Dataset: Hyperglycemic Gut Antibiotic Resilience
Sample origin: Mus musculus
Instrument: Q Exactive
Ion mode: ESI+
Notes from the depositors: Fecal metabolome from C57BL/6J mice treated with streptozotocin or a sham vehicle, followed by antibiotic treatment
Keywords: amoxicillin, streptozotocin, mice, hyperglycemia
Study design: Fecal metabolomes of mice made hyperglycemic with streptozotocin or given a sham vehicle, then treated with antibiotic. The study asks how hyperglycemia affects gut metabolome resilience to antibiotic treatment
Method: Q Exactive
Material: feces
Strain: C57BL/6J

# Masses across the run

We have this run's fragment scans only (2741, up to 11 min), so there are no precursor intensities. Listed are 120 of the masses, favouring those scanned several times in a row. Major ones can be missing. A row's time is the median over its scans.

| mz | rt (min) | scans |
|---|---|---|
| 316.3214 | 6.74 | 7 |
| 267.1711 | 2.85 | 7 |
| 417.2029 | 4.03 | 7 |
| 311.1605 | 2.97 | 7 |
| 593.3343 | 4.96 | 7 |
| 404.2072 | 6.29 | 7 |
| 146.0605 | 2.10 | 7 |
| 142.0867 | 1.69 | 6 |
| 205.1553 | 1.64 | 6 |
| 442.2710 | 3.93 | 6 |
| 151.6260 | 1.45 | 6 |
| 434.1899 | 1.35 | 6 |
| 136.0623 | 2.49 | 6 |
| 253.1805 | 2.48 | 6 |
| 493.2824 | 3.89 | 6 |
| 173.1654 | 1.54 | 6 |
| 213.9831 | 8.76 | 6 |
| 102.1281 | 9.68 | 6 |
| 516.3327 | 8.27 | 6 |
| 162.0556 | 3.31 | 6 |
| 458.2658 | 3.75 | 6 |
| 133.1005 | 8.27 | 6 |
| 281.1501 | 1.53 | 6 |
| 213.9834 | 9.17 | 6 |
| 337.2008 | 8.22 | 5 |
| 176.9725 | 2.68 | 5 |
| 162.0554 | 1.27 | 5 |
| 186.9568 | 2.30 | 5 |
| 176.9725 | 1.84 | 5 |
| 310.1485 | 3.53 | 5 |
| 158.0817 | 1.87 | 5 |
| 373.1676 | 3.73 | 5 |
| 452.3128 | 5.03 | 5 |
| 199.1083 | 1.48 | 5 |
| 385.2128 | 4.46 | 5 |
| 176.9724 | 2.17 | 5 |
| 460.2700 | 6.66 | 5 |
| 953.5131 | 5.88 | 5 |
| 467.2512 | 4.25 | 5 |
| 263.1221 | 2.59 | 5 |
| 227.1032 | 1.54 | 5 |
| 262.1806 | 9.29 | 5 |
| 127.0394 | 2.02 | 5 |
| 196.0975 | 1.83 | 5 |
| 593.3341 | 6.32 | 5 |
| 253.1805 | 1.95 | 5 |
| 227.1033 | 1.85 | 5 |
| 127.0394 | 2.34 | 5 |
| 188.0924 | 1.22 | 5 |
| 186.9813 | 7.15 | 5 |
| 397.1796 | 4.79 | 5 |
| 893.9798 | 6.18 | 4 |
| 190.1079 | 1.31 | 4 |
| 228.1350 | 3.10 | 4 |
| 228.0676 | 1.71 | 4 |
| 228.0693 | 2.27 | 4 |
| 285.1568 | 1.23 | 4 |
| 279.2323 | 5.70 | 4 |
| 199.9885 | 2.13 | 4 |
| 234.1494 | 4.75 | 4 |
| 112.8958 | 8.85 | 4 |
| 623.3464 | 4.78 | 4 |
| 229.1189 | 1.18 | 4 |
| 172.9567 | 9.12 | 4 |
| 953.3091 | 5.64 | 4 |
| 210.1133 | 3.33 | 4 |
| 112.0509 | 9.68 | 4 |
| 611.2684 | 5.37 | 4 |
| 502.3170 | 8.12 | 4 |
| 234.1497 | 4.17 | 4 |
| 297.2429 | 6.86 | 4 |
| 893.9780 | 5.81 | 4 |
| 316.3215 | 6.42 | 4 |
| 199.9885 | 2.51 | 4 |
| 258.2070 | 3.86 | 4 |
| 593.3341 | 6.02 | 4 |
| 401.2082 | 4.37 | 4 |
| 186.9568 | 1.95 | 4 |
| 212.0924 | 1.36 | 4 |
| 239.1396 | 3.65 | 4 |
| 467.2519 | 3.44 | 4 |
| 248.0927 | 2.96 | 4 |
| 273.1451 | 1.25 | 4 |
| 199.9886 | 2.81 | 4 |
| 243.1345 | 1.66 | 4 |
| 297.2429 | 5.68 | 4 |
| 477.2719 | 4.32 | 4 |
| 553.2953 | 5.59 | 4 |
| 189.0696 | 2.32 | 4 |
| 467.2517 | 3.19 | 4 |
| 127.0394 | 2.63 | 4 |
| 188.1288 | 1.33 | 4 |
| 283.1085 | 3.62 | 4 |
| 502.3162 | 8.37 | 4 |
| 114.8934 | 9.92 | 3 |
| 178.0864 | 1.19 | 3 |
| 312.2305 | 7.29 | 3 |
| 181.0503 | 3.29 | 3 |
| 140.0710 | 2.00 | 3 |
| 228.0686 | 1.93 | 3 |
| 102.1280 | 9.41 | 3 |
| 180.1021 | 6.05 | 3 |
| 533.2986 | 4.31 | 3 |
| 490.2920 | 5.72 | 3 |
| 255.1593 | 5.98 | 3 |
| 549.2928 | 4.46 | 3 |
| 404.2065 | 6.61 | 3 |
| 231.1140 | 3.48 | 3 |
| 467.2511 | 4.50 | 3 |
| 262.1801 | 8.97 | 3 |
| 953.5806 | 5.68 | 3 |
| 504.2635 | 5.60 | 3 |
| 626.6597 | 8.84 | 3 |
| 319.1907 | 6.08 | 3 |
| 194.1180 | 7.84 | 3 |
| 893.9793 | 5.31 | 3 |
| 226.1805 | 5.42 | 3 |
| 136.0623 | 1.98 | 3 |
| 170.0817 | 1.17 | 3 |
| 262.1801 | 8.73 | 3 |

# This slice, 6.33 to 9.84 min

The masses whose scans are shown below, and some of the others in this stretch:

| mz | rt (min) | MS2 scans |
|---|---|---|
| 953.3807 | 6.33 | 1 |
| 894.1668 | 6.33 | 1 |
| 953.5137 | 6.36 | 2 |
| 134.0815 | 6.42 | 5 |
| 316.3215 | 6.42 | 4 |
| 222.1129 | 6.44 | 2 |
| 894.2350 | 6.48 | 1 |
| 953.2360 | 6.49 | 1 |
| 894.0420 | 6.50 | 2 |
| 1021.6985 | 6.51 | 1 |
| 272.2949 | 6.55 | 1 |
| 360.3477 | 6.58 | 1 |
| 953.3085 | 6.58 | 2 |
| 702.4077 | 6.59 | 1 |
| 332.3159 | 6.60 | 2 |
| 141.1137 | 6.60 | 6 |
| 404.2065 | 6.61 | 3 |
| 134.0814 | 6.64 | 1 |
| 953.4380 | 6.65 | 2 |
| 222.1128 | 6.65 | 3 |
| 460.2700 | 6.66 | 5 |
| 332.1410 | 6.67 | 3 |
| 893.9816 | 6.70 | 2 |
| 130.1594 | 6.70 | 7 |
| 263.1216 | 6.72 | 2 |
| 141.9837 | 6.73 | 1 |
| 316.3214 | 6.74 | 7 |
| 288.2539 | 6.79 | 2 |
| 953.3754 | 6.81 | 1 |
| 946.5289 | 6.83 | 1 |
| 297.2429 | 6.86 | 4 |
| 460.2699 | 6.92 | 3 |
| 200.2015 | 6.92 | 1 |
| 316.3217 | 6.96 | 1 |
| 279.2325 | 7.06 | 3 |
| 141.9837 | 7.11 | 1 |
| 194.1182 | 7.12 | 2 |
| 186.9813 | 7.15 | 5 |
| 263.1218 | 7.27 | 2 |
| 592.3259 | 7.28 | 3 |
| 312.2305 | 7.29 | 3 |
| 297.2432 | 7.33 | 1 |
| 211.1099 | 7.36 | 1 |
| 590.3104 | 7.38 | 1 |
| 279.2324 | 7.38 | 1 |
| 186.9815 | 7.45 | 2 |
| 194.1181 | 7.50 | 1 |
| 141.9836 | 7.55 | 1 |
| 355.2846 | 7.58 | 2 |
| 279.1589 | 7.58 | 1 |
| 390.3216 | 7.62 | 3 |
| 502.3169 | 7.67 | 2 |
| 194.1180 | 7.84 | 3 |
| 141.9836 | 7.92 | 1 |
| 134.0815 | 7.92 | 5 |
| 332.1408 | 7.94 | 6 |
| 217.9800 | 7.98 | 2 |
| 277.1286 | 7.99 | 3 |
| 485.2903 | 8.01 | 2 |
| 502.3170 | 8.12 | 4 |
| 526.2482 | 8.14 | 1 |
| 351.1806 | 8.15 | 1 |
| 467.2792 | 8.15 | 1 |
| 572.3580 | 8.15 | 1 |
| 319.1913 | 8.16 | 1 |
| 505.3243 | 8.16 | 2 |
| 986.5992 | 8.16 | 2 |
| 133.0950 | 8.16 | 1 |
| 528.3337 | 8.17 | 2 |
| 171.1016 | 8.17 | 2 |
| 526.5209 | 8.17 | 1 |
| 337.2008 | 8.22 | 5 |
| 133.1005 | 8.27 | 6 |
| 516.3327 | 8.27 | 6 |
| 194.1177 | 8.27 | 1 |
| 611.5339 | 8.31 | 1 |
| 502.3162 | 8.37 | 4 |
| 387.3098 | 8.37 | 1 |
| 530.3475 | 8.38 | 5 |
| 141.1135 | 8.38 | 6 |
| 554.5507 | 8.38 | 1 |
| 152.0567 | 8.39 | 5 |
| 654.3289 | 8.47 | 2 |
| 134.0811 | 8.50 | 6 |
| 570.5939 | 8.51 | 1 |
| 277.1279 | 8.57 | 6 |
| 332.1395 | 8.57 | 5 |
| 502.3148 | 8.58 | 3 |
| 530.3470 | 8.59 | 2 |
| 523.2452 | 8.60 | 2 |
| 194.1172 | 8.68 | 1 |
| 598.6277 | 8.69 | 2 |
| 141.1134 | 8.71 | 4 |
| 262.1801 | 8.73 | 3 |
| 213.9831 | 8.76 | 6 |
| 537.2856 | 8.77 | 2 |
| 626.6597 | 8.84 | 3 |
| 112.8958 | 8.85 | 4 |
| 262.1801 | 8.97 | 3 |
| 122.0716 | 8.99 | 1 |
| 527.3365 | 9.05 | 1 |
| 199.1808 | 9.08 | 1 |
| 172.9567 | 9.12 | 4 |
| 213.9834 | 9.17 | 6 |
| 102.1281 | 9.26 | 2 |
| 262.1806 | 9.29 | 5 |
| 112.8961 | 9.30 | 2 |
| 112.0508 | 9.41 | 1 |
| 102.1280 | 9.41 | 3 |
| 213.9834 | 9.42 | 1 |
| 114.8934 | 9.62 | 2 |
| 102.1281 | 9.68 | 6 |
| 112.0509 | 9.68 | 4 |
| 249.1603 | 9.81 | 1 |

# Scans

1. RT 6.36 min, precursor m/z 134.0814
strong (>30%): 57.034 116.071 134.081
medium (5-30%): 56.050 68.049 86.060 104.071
Fragments: 116.071 C5H10NO2+, 104.071 C4H10NO2+, 86.060 C4H8NO+, 57.034 C3H5O+. Ion C5H12NO3+, likely [M+H]+ of C5H11NO3; structure open.
Possible structures for C5H11NO3 [M+H]+ (probability):
  [4-(hydroxymethyl)-1,3-oxazolidin-4-yl]methanol, OCC1(CO)COCN1 (0.30)
  6-amino-1,3-dioxepan-5-ol, NC1COCOCC1O (0.05)
  something else (0.65)

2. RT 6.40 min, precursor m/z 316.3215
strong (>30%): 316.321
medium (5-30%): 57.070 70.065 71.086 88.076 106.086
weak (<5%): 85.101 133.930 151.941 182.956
Assigned ions: 71.086 C5H11+, 57.070 C4H9+. The ion is C19H42NO2+.

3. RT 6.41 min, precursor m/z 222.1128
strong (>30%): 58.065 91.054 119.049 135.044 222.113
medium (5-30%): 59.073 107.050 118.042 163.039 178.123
Fragments: 119.049 C8H7O+, 58.065 C3H8N+. The ion is C12H16NO3+.

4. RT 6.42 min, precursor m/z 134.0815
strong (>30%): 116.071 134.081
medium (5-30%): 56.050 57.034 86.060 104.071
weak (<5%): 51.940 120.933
Peaks explained: 116.071 C5H10NO2+, 86.060 C4H8NO+, 57.034 C3H5O+, 56.050 C3H6N+. Ion C5H12NO3+, likely [M+H]+ of C5H11NO3; structure open.
Possible structures for C5H11NO3 [M+H]+ (probability):
  [4-(hydroxymethyl)-1,3-oxazolidin-4-yl]methanol, OCC1(CO)COCN1 (0.30)
  6-amino-1,3-dioxepan-5-ol, NC1COCOCC1O (0.05)
  something else (0.65)

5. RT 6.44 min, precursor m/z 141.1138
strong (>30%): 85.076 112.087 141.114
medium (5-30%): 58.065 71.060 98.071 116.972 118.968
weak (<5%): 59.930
Fragments: 112.087 C5H10N3+, 98.071 C4H8N3+, 85.076 C4H9N2+, 58.065 C3H8N+. Methenamine, C6H12N4, [M+H]+, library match (level 2). SMILES C1N2CN3CN1CN(C2)C3 Stereochemistry is not determined.

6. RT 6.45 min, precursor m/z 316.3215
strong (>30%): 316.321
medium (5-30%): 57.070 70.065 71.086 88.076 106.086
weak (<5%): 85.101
Assigned ions: 85.101 C6H13+, 71.086 C5H11+, 57.070 C4H9+. The ion is C19H42NO2+.

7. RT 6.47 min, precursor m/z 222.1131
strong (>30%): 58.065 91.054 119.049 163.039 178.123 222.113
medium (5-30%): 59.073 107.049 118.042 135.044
Assigned ions: 119.049 C8H7O+, 91.054 C7H7+, 58.065 C3H8N+. The ion is C12H16NO3+.

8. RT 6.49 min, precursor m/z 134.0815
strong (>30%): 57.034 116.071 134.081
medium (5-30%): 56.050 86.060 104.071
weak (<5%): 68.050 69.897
Ion C5H12NO3+, likely [M+H]+ of C5H11NO3; structure open.
Possible structures for C5H11NO3 [M+H]+ (probability):
  [4-(hydroxymethyl)-1,3-oxazolidin-4-yl]methanol, OCC1(CO)COCN1 (0.30)
  6-amino-1,3-dioxepan-5-ol, NC1COCOCC1O (0.05)
  something else (0.65)

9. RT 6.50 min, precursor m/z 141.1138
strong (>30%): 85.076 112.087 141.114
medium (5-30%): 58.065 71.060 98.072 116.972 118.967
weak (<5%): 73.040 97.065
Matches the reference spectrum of Methenamine. Formula C6H12N4, ion [M+H]+, structure C1N2CN3CN(C2)CN1C3. Isomers are not excluded.

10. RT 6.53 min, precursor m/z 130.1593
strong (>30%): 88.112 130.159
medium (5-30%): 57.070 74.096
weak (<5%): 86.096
Fragments: 88.112 C5H14N+, 86.096 C5H12N+, 74.096 C4H12N+, 57.070 C4H9+. The ion is C8H20N+. Likely class: Organonitrogen compounds. Possibly formed in the source.

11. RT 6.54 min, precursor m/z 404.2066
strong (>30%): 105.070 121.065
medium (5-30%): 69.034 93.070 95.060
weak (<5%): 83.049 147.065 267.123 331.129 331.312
Peaks explained: 121.065 C8H9O+, 105.070 C8H9+, 93.070 C7H9+, 69.034 C4H5O+. Ion C22H30NO6+, likely [M+NH4]+ of C22H26O6; structure open.
Possible structures for C22H26O6 [M+NH4]+ (probability):
  Cc1ccc(C2OC3COC(c4ccc(C)cc4)OC3C(C(O)CO)O2)cc1 (0.47)
  Cc1ccc(C2OCC(C(O)C(O)C3COC(c4ccc(C)cc4)O3)O2)cc1 (0.09)
  Cc1ccccc1C1OC2COC(c3ccccc3C)OC2C(C(O)CO)O1 (0.04)
  Cc1ccc(C2OCC(C3OC(c4ccc(C)cc4)OC3C(O)CO)O2)cc1 (0.03)
  something else (0.37)

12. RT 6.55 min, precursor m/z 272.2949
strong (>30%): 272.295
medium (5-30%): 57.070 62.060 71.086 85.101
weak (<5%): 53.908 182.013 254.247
Fragment formulas: 62.060 C2H8NO+, 57.070 C4H9+. Ion C17H38NO+, likely [M+H]+ of C17H37NO; structure open.
Possible structures for C17H37NO [M+H]+ (probability):
  CCCCCCCCCCCCCC(C)NCCO (in silico) (0.12)
  2-pentadecoxyethanamine, CCCCCCCCCCCCCCCOCCN (0.10)
  something else (0.78)

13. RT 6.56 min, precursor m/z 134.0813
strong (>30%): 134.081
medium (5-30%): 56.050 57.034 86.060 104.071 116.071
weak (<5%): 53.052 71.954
Peaks explained: 116.071 C5H10NO2+, 104.071 C4H10NO2+, 86.060 C4H8NO+, 57.034 C3H5O+, 56.050 C3H6N+. Ion C5H12NO3+, likely [M+H]+ of C5H11NO3; structure open.
Possible structures for C5H11NO3 [M+H]+ (probability):
  [4-(hydroxymethyl)-1,3-oxazolidin-4-yl]methanol, OCC1(CO)COCN1 (0.30)
  6-amino-1,3-dioxepan-5-ol, NC1COCOCC1O (0.05)
  something else (0.65)

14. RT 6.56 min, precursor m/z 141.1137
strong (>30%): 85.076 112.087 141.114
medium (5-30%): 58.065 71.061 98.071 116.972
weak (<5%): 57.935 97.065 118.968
Peaks explained: 112.087 C5H10N3+, 98.071 C4H8N3+, 85.076 C4H9N2+. Neutral formula C6H12N4 ([M+H]+); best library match Methenamine, SMILES C1N2CN3CN1CN(C2)C3.

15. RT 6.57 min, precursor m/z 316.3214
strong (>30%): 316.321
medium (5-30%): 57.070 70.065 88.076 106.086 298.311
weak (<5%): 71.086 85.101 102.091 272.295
Assigned ions: 298.311 C19H40NO+, 71.086 C5H11+, 57.070 C4H9+. The ion is C19H42NO2+.

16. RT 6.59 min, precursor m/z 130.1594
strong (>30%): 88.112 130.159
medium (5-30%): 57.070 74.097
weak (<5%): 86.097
Peaks explained: 88.112 C5H14N+, 74.097 C4H12N+, 57.070 C4H9+. The ion is C8H20N+. Possibly formed in the source.

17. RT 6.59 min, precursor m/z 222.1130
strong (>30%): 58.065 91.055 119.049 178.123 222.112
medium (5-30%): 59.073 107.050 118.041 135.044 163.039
Assigned product ions: 119.049 C8H7O+, 58.065 C3H8N+. The ion is C12H16NO3+.

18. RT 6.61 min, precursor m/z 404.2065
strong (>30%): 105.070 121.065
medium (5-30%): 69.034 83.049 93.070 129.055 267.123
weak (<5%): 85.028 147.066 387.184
Assigned product ions: 121.065 C8H9O+, 105.070 C8H9+, 93.070 C7H9+, 69.034 C4H5O+. Ion C22H30NO6+, likely [M+NH4]+ of C22H26O6; structure open.
Possible structures for C22H26O6 [M+NH4]+ (probability):
  Cc1ccc(C2OC3COC(c4ccc(C)cc4)OC3C(C(O)CO)O2)cc1 (0.47)
  Cc1ccc(C2OCC(C(O)C(O)C3COC(c4ccc(C)cc4)O3)O2)cc1 (0.09)
  Cc1ccccc1C1OC2COC(c3ccccc3C)OC2C(C(O)CO)O1 (0.04)
  Cc1ccc(C2OCC(C3OC(c4ccc(C)cc4)OC3C(O)CO)O2)cc1 (0.03)
  something else (0.37)

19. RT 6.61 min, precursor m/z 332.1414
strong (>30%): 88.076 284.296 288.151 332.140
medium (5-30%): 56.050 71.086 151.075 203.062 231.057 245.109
Fragments: 288.151 C16H19FN3O+, 231.057 C12H8FN2O2+, 203.062 C11H8FN2O+, 151.075 C9H11O2+, 88.076 C4H10NO+, 56.050 C3H6N+. Ion C17H19FN3O3+, likely [M+H]+ of C17H18FN3O3; structure open.

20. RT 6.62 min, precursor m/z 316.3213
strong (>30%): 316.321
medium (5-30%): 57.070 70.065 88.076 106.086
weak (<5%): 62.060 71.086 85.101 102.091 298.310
Assigned product ions: 298.310 C19H40NO+, 57.070 C4H9+. The ion is C19H42NO2+.

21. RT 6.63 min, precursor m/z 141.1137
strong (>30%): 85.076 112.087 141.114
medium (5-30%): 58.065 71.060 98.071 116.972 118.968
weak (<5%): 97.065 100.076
Neutral formula C6H12N4 ([M+H]+); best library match Methenamine, SMILES C1N2CN3CN1CN(C2)C3.

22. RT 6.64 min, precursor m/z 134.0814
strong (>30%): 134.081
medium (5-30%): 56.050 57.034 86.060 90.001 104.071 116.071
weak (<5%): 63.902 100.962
Fragments: 116.071 C5H10NO2+, 104.071 C4H10NO2+, 86.060 C4H8NO+, 57.034 C3H5O+. Ion C5H12NO3+, likely [M+H]+ of C5H11NO3; structure open.
Possible structures for C5H11NO3 [M+H]+ (probability):
  [4-(hydroxymethyl)-1,3-oxazolidin-4-yl]methanol, OCC1(CO)COCN1 (0.30)
  6-amino-1,3-dioxepan-5-ol, NC1COCOCC1O (0.05)
  something else (0.65)

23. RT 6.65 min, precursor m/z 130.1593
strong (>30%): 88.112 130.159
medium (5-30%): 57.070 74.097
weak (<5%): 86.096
Fragment formulas: 88.112 C5H14N+, 86.096 C5H12N+, 74.097 C4H12N+, 57.070 C4H9+. The ion is C8H20N+. Possibly formed in the source.

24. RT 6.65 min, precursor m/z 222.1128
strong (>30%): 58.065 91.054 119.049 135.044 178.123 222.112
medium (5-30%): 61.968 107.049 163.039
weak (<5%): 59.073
Peaks explained: 178.123 C11H16NO+, 119.049 C8H7O+, 58.065 C3H8N+. The ion is C12H16NO3+.

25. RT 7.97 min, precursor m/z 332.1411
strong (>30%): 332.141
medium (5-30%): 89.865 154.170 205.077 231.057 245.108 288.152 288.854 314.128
Fragments: 288.152 C16H19FN3O+, 231.057 C12H8FN2O2+. Ion C17H19FN3O3+, likely [M+H]+ of C17H18FN3O3; structure open.

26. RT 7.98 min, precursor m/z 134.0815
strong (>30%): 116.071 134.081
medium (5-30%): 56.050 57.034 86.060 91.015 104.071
Fragment formulas: 116.071 C5H10NO2+, 86.060 C4H8NO+, 57.034 C3H5O+, 56.050 C3H6N+. Ion C5H12NO3+, likely [M+H]+ of C5H11NO3; structure open.
Possible structures for C5H11NO3 [M+H]+ (probability):
  [4-(hydroxymethyl)-1,3-oxazolidin-4-yl]methanol, OCC1(CO)COCN1 (0.30)
  6-amino-1,3-dioxepan-5-ol, NC1COCOCC1O (0.05)
  something else (0.65)

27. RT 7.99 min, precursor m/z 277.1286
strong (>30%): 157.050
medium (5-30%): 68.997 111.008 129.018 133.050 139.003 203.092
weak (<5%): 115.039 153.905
The precursor loses C3H6O2 (methyl acetate or propionic acid) to 203.092. [M+H]+ of Triethyl citrate (C12H20O7); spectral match. CCOC(=O)CC(O)(CC(=O)OCC)C(=O)OCC

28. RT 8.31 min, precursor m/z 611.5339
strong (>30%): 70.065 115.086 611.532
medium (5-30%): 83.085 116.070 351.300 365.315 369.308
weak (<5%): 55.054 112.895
Fragments: 351.300 C21H39N2O2+, 116.070 C5H10NO2+, 115.086 C5H11N2O+, 70.065 C4H8N+. Ion C36H71N2O5+, likely [M+H]+ of C36H70N2O5; structure open.
Possible structures for C36H70N2O5 [M+H]+ (probability):
  CCCCCCCCCCCCCC(CC(=O)NC(CCCN)C(=O)O)OC(=O)CCCCCCCCCCCC(C)C (in silico) (0.08)
  CC(C)CCCCCCCCCCCC(=O)OC(CCCCCCCCCCC(C)C)CC(=O)NC(CCCN)C(=O)O (in silico) (0.03)
  something else (0.89)

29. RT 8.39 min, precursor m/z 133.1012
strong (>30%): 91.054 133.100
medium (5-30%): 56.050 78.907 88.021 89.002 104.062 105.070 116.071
Assigned ions: 105.070 C8H9+, 91.054 C7H7+. The ion is C10H13+. Possibly formed in the source.

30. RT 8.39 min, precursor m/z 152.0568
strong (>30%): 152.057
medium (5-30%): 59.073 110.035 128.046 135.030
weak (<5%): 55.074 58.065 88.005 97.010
Fragments: 135.030 C5H3N4O+, 110.035 C4H4N3O+. The ion is C5H6N5O+.

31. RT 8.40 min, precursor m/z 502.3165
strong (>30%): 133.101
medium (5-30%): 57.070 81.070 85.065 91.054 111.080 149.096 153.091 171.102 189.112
Diagnostic: 91.054 benzyl/tropylium. C29H40O6, [M+NH4]+: CCCc1ccc(C2OC(C(O)CO)C3OC(c4ccc(CCC)cc4)OC(CCC)C3O2)cc1 or an isomer (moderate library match).

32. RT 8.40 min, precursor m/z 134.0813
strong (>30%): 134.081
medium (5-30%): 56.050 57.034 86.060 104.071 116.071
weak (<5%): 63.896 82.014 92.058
Ion C5H12NO3+, likely [M+H]+ of C5H11NO3; structure open.
Possible structures for C5H11NO3 [M+H]+ (probability):
  [4-(hydroxymethyl)-1,3-oxazolidin-4-yl]methanol, OCC1(CO)COCN1 (0.30)
  6-amino-1,3-dioxepan-5-ol, NC1COCOCC1O (0.05)
  something else (0.65)

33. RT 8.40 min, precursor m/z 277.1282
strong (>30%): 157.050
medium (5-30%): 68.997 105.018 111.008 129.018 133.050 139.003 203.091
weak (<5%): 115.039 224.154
Neutral losses: C3H6O2 (methyl acetate or propionic acid) to 203.091. Level 2: Triethyl citrate | C12H20O7 | [M+H]+ | CCOC(=O)CC(O)(CC(=O)OCC)C(=O)OCC Regioisomers cannot be ruled out by MS2.

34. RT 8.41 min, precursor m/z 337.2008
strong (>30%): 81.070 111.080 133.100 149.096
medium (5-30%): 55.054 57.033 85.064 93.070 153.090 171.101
Assigned product ions: 149.096 C10H13O+, 133.100 C10H13+, 111.080 C7H11O+, 81.070 C6H9+. Ion C19H29O5+, likely [M+H]+ of C19H28O5; structure open.

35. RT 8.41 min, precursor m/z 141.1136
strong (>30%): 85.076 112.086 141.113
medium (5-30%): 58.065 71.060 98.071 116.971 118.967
Assigned ions: 112.086 C5H10N3+, 98.071 C4H8N3+, 85.076 C4H9N2+, 71.060 C3H7N2+. [M+H]+ of Methenamine (C6H12N4); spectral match. C1N2CN3CN1CN(C2)C3

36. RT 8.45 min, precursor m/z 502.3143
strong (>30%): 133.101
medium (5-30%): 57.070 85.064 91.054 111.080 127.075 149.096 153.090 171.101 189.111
Assigned product ions: 189.111 C9H17O4+, 171.101 C9H15O3+, 149.096 C10H13O+, 133.101 C10H13+, 91.054 C7H7+, 85.064 C5H9O+. Level 3: C29H40O6 | [M+NH4]+ | C(CC)c1ccc(C2OC(C(O)CO)C3OC(c4ccc(CCC)cc4)OC(CCC)C3O2)cc1 or isomer

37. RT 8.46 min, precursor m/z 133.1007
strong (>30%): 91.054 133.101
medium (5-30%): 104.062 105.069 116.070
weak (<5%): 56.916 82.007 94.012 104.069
Fragments: 105.069 C8H9+, 91.054 C7H7+. The ion is C10H13+. Possibly formed in the source.

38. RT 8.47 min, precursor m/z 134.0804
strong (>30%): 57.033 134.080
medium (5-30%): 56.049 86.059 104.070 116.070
Fragments: 116.070 C5H10NO2+, 57.033 C3H5O+. Ion C5H12NO3+, likely [M+H]+ of C5H11NO3; structure open.
Possible structures for C5H11NO3 [M+H]+ (probability):
  [4-(hydroxymethyl)-1,3-oxazolidin-4-yl]methanol, OCC1(CO)COCN1 (0.30)
  6-amino-1,3-dioxepan-5-ol, NC1COCOCC1O (0.05)
  something else (0.65)

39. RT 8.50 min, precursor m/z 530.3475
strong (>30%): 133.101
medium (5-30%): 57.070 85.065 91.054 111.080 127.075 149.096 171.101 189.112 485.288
Peaks explained: 189.112 C9H17O4+, 149.096 C10H13O+, 133.101 C10H13+, 91.054 C7H7+. Ion C31H48NO6+, likely [M+NH4]+ of C31H44O6; structure open.

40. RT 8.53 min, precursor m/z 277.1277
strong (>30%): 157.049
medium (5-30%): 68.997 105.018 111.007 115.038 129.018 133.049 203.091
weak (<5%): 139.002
Assigned ions: 157.049 C7H9O4+, 133.049 C5H9O4+, 129.018 C5H5O4+. Putatively Triethyl citrate (C12H20O7, [M+H]+): CCOC(=O)CC(O)(CC(=O)OCC)C(=O)OCC

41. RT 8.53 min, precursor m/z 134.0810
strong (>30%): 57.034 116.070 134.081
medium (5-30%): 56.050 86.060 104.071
Ion C5H12NO3+, likely [M+H]+ of C5H11NO3; structure open.
Possible structures for C5H11NO3 [M+H]+ (probability):
  [4-(hydroxymethyl)-1,3-oxazolidin-4-yl]methanol, OCC1(CO)COCN1 (0.30)
  6-amino-1,3-dioxepan-5-ol, NC1COCOCC1O (0.05)
  something else (0.65)

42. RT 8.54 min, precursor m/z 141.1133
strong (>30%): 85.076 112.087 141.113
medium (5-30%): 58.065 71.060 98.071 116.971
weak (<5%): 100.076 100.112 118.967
Fragment formulas: 112.087 C5H10N3+, 85.076 C4H9N2+. [M+H]+, C6H12N4, C1N2CN3CN(C2)CN1C3, Methenamine [level 2] No standard was run, so an isomer is possible.

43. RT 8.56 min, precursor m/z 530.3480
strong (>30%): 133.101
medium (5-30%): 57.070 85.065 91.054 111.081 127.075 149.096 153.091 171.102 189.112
Fragments: 189.112 C9H17O4+, 171.102 C9H15O3+, 149.096 C10H13O+, 133.101 C10H13+, 91.054 C7H7+, 85.065 C5H9O+. Ion C31H48NO6+, likely [M+NH4]+ of C31H44O6; structure open.

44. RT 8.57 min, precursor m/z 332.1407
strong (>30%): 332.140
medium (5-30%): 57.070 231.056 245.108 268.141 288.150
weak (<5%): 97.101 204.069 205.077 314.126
Fragment formulas: 288.150 C16H19FN3O+, 231.056 C12H8FN2O2+, 57.070 C4H9+. Ion C17H19FN3O3+, likely [M+H]+ of C17H18FN3O3; structure open.

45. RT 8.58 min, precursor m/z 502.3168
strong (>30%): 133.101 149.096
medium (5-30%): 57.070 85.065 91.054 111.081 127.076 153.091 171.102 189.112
Marker ions: 91.054 benzyl/tropylium. [M+NH4]+ of C29H40O6; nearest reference CCCc1ccc(C2OC(C(O)CO)C3OC(c4ccc(CCC)cc4)OC(CCC)C3O2)cc1, or a close isomer.

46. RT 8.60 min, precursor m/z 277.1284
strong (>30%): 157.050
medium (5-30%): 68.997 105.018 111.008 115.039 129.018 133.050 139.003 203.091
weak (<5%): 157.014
Assigned product ions: 157.050 C7H9O4+, 133.050 C5H9O4+, 129.018 C5H5O4+, 105.018 C3H5O4+. Neutral formula C12H20O7 ([M+H]+); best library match Triethyl citrate, SMILES CCOC(=O)CC(O)(CC(=O)OCC)C(=O)OCC.

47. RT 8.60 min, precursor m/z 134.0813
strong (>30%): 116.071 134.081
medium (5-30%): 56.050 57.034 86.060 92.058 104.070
Fragment formulas: 116.071 C5H10NO2+, 104.070 C4H10NO2+, 86.060 C4H8NO+, 57.034 C3H5O+, 56.050 C3H6N+. Ion C5H12NO3+, likely [M+H]+ of C5H11NO3; structure open.
Possible structures for C5H11NO3 [M+H]+ (probability):
  [4-(hydroxymethyl)-1,3-oxazolidin-4-yl]methanol, OCC1(CO)COCN1 (0.30)
  6-amino-1,3-dioxepan-5-ol, NC1COCOCC1O (0.05)
  something else (0.65)

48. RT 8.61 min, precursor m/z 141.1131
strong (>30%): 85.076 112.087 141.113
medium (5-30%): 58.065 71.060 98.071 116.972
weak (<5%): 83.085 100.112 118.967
Assigned product ions: 112.087 C5H10N3+, 98.071 C4H8N3+, 85.076 C4H9N2+. Methenamine, C6H12N4, [M+H]+, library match (level 2). SMILES C1N2CN3CN1CN(C2)C3 No standard was run, so an isomer is possible.

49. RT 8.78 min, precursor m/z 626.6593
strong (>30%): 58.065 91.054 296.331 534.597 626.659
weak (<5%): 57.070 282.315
Peaks explained: 91.054 C7H7+, 58.065 C3H8N+. The ion is C44H84N+.

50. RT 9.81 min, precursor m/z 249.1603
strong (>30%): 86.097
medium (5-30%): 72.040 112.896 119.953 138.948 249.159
The ion is C14H21N2O2+.

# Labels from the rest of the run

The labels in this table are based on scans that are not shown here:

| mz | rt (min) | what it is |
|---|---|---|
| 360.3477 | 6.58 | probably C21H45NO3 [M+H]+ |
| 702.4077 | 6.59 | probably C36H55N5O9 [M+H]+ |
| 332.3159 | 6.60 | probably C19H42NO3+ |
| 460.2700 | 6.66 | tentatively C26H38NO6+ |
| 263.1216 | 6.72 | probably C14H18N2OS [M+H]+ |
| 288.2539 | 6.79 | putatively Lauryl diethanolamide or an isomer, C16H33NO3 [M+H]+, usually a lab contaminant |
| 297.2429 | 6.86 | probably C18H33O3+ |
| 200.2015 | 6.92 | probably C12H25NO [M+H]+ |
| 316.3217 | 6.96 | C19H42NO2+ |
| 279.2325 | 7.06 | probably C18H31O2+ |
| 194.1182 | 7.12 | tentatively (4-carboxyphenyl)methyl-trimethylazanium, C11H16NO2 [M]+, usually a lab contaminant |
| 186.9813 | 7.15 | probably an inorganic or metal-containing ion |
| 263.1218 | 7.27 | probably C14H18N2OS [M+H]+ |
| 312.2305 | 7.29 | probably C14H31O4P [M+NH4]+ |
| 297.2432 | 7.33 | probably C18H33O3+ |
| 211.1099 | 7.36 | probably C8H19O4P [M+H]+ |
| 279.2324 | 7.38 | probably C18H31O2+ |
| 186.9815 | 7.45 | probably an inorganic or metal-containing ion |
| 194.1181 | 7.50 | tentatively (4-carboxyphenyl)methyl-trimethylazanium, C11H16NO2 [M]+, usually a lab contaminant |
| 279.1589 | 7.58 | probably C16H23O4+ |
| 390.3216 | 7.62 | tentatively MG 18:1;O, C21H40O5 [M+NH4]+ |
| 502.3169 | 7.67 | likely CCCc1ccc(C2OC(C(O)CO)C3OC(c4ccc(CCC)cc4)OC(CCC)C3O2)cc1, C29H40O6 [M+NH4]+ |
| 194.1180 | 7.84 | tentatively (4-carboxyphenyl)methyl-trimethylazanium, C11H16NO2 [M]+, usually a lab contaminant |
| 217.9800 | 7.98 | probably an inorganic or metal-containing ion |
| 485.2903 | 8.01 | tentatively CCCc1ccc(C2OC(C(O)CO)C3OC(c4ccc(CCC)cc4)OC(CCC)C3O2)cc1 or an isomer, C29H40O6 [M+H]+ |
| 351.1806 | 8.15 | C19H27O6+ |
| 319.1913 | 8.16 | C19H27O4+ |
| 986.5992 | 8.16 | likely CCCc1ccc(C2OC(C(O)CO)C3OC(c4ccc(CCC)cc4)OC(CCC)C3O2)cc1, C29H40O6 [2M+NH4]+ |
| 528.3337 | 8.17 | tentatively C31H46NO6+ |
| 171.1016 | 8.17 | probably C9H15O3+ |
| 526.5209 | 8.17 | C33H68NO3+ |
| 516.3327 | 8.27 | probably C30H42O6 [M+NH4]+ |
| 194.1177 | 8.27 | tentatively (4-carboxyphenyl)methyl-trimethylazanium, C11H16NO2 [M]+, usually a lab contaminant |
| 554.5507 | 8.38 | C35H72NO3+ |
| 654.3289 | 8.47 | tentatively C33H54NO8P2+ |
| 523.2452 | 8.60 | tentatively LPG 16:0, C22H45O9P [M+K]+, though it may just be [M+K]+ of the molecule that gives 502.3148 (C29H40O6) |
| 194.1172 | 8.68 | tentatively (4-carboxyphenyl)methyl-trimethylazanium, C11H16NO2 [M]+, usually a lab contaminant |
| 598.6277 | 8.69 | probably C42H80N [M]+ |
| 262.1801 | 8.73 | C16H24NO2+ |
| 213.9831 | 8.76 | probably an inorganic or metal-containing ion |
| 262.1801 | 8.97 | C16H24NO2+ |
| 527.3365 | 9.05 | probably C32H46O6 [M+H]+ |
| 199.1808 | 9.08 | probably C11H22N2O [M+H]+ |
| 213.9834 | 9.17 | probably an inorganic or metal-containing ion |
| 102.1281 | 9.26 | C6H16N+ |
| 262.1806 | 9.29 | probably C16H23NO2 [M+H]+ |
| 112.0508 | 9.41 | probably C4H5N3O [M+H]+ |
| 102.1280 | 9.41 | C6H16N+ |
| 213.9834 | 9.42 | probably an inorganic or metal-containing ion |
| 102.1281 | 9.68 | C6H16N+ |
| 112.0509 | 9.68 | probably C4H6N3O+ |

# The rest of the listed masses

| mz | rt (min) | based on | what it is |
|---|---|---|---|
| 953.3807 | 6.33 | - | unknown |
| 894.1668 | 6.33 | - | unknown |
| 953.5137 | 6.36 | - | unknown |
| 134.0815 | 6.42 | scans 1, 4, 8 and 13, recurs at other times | probably C5H11NO3 [M+H]+ (perhaps background, or a peak's tail) |
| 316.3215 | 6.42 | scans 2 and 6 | C19H42NO2+ |
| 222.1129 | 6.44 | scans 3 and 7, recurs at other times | C12H16NO3+ (perhaps background, or a peak's tail) |
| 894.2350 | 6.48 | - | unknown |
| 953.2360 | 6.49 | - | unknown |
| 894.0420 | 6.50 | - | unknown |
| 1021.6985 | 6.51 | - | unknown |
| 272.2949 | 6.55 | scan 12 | probably C17H37NO [M+H]+ |
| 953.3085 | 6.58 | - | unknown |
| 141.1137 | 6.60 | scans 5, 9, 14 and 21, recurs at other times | putatively Methenamine, C6H12N4 [M+H]+, usually a lab contaminant (perhaps background, or a peak's tail) |
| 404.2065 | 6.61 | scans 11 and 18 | probably C22H26O6 [M+NH4]+ |
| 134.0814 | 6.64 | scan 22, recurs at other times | probably C5H11NO3 [M+H]+ (perhaps background, or a peak's tail) |
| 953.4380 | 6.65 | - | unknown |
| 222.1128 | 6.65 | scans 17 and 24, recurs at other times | C12H16NO3+ (perhaps background, or a peak's tail) |
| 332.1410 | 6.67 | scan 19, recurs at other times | probably C17H18FN3O3 [M+H]+ (perhaps background, or a peak's tail) |
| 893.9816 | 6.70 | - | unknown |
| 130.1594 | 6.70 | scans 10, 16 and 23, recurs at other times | C8H20N+ (perhaps background, or a peak's tail) |
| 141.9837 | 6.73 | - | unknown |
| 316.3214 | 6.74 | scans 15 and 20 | C19H42NO2+ |
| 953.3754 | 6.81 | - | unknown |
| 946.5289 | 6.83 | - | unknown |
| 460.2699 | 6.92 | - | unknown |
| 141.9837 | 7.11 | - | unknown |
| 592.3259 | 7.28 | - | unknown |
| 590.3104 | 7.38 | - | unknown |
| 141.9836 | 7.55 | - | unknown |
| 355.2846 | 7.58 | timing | probably [M+H-H2O]+ of the molecule that gives 390.3216 (tentatively MG 18:1;O) |
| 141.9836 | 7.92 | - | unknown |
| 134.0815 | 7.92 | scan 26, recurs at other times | probably C5H11NO3 [M+H]+ (perhaps background, or a peak's tail) |
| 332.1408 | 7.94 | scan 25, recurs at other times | probably C17H18FN3O3 [M+H]+ (perhaps background, or a peak's tail) |
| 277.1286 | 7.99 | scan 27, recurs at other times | putatively Triethyl citrate, C12H20O7 [M+H]+, usually a lab contaminant (perhaps background, or a peak's tail) |
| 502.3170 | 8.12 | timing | probably [M+NH4]+ of the molecule that gives 986.5992 (C29H40O6) |
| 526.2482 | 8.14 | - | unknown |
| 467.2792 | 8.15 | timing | probably [M+H-H2O]+ of the molecule that gives 986.5992 (C29H40O6) |
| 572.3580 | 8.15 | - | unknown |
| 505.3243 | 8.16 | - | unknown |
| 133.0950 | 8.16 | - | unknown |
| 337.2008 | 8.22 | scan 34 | probably C19H28O5 [M+H]+ |
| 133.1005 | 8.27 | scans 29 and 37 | C10H13+ |
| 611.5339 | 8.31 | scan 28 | probably C36H70N2O5 [M+H]+ |
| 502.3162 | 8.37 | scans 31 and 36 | tentatively CCCc1ccc(C2OC(C(O)CO)C3OC(c4ccc(CCC)cc4)OC(CCC)C3O2)cc1 or an isomer, C29H40O6 [M+NH4]+ |
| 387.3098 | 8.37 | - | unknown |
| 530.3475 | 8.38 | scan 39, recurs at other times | probably C31H44O6 [M+NH4]+ (perhaps background, or a peak's tail) |
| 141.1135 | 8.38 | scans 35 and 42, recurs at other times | putatively Methenamine, C6H12N4 [M+H]+, usually a lab contaminant (perhaps background, or a peak's tail) |
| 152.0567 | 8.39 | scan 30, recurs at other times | C5H6N5O+ (perhaps background, or a peak's tail) |
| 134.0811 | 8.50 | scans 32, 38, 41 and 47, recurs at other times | probably C5H11NO3 [M+H]+ (perhaps background, or a peak's tail) |
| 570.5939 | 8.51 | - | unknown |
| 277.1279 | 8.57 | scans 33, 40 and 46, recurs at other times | putatively Triethyl citrate, C12H20O7 [M+H]+, usually a lab contaminant (perhaps background, or a peak's tail) |
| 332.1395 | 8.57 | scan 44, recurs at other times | probably C17H18FN3O3 [M+H]+ (perhaps background, or a peak's tail) |
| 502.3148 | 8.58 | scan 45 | tentatively CCCc1ccc(C2OC(C(O)CO)C3OC(c4ccc(CCC)cc4)OC(CCC)C3O2)cc1 or an isomer, C29H40O6 [M+NH4]+ |
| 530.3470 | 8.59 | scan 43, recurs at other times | probably C31H44O6 [M+NH4]+ (perhaps background, or a peak's tail) |
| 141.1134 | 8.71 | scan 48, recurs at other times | putatively Methenamine, C6H12N4 [M+H]+, usually a lab contaminant (perhaps background, or a peak's tail) |
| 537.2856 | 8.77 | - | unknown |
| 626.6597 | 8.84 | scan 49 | C44H84N+ |
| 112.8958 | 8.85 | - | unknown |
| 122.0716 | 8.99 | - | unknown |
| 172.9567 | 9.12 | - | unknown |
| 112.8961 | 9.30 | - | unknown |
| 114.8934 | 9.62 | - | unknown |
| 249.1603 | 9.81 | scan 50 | C14H21N2O2+ |

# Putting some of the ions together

- At 7.62 min, 2 masses probably come from one molecule, tentatively MG 18:1;O (C21H40O5): 390.3216 [M+NH4]+ and 355.2846 [M+H-H2O]+.
- At 8.16 min, 3 masses probably come from one molecule, likely CCCc1ccc(C2OC(C(O)CO)C3OC(c4ccc(CCC)cc4)OC(CCC)C3O2)cc1 (C29H40O6): 986.5992 [2M+NH4]+, 502.3170 [M+NH4]+ and 467.2792 [M+H-H2O]+.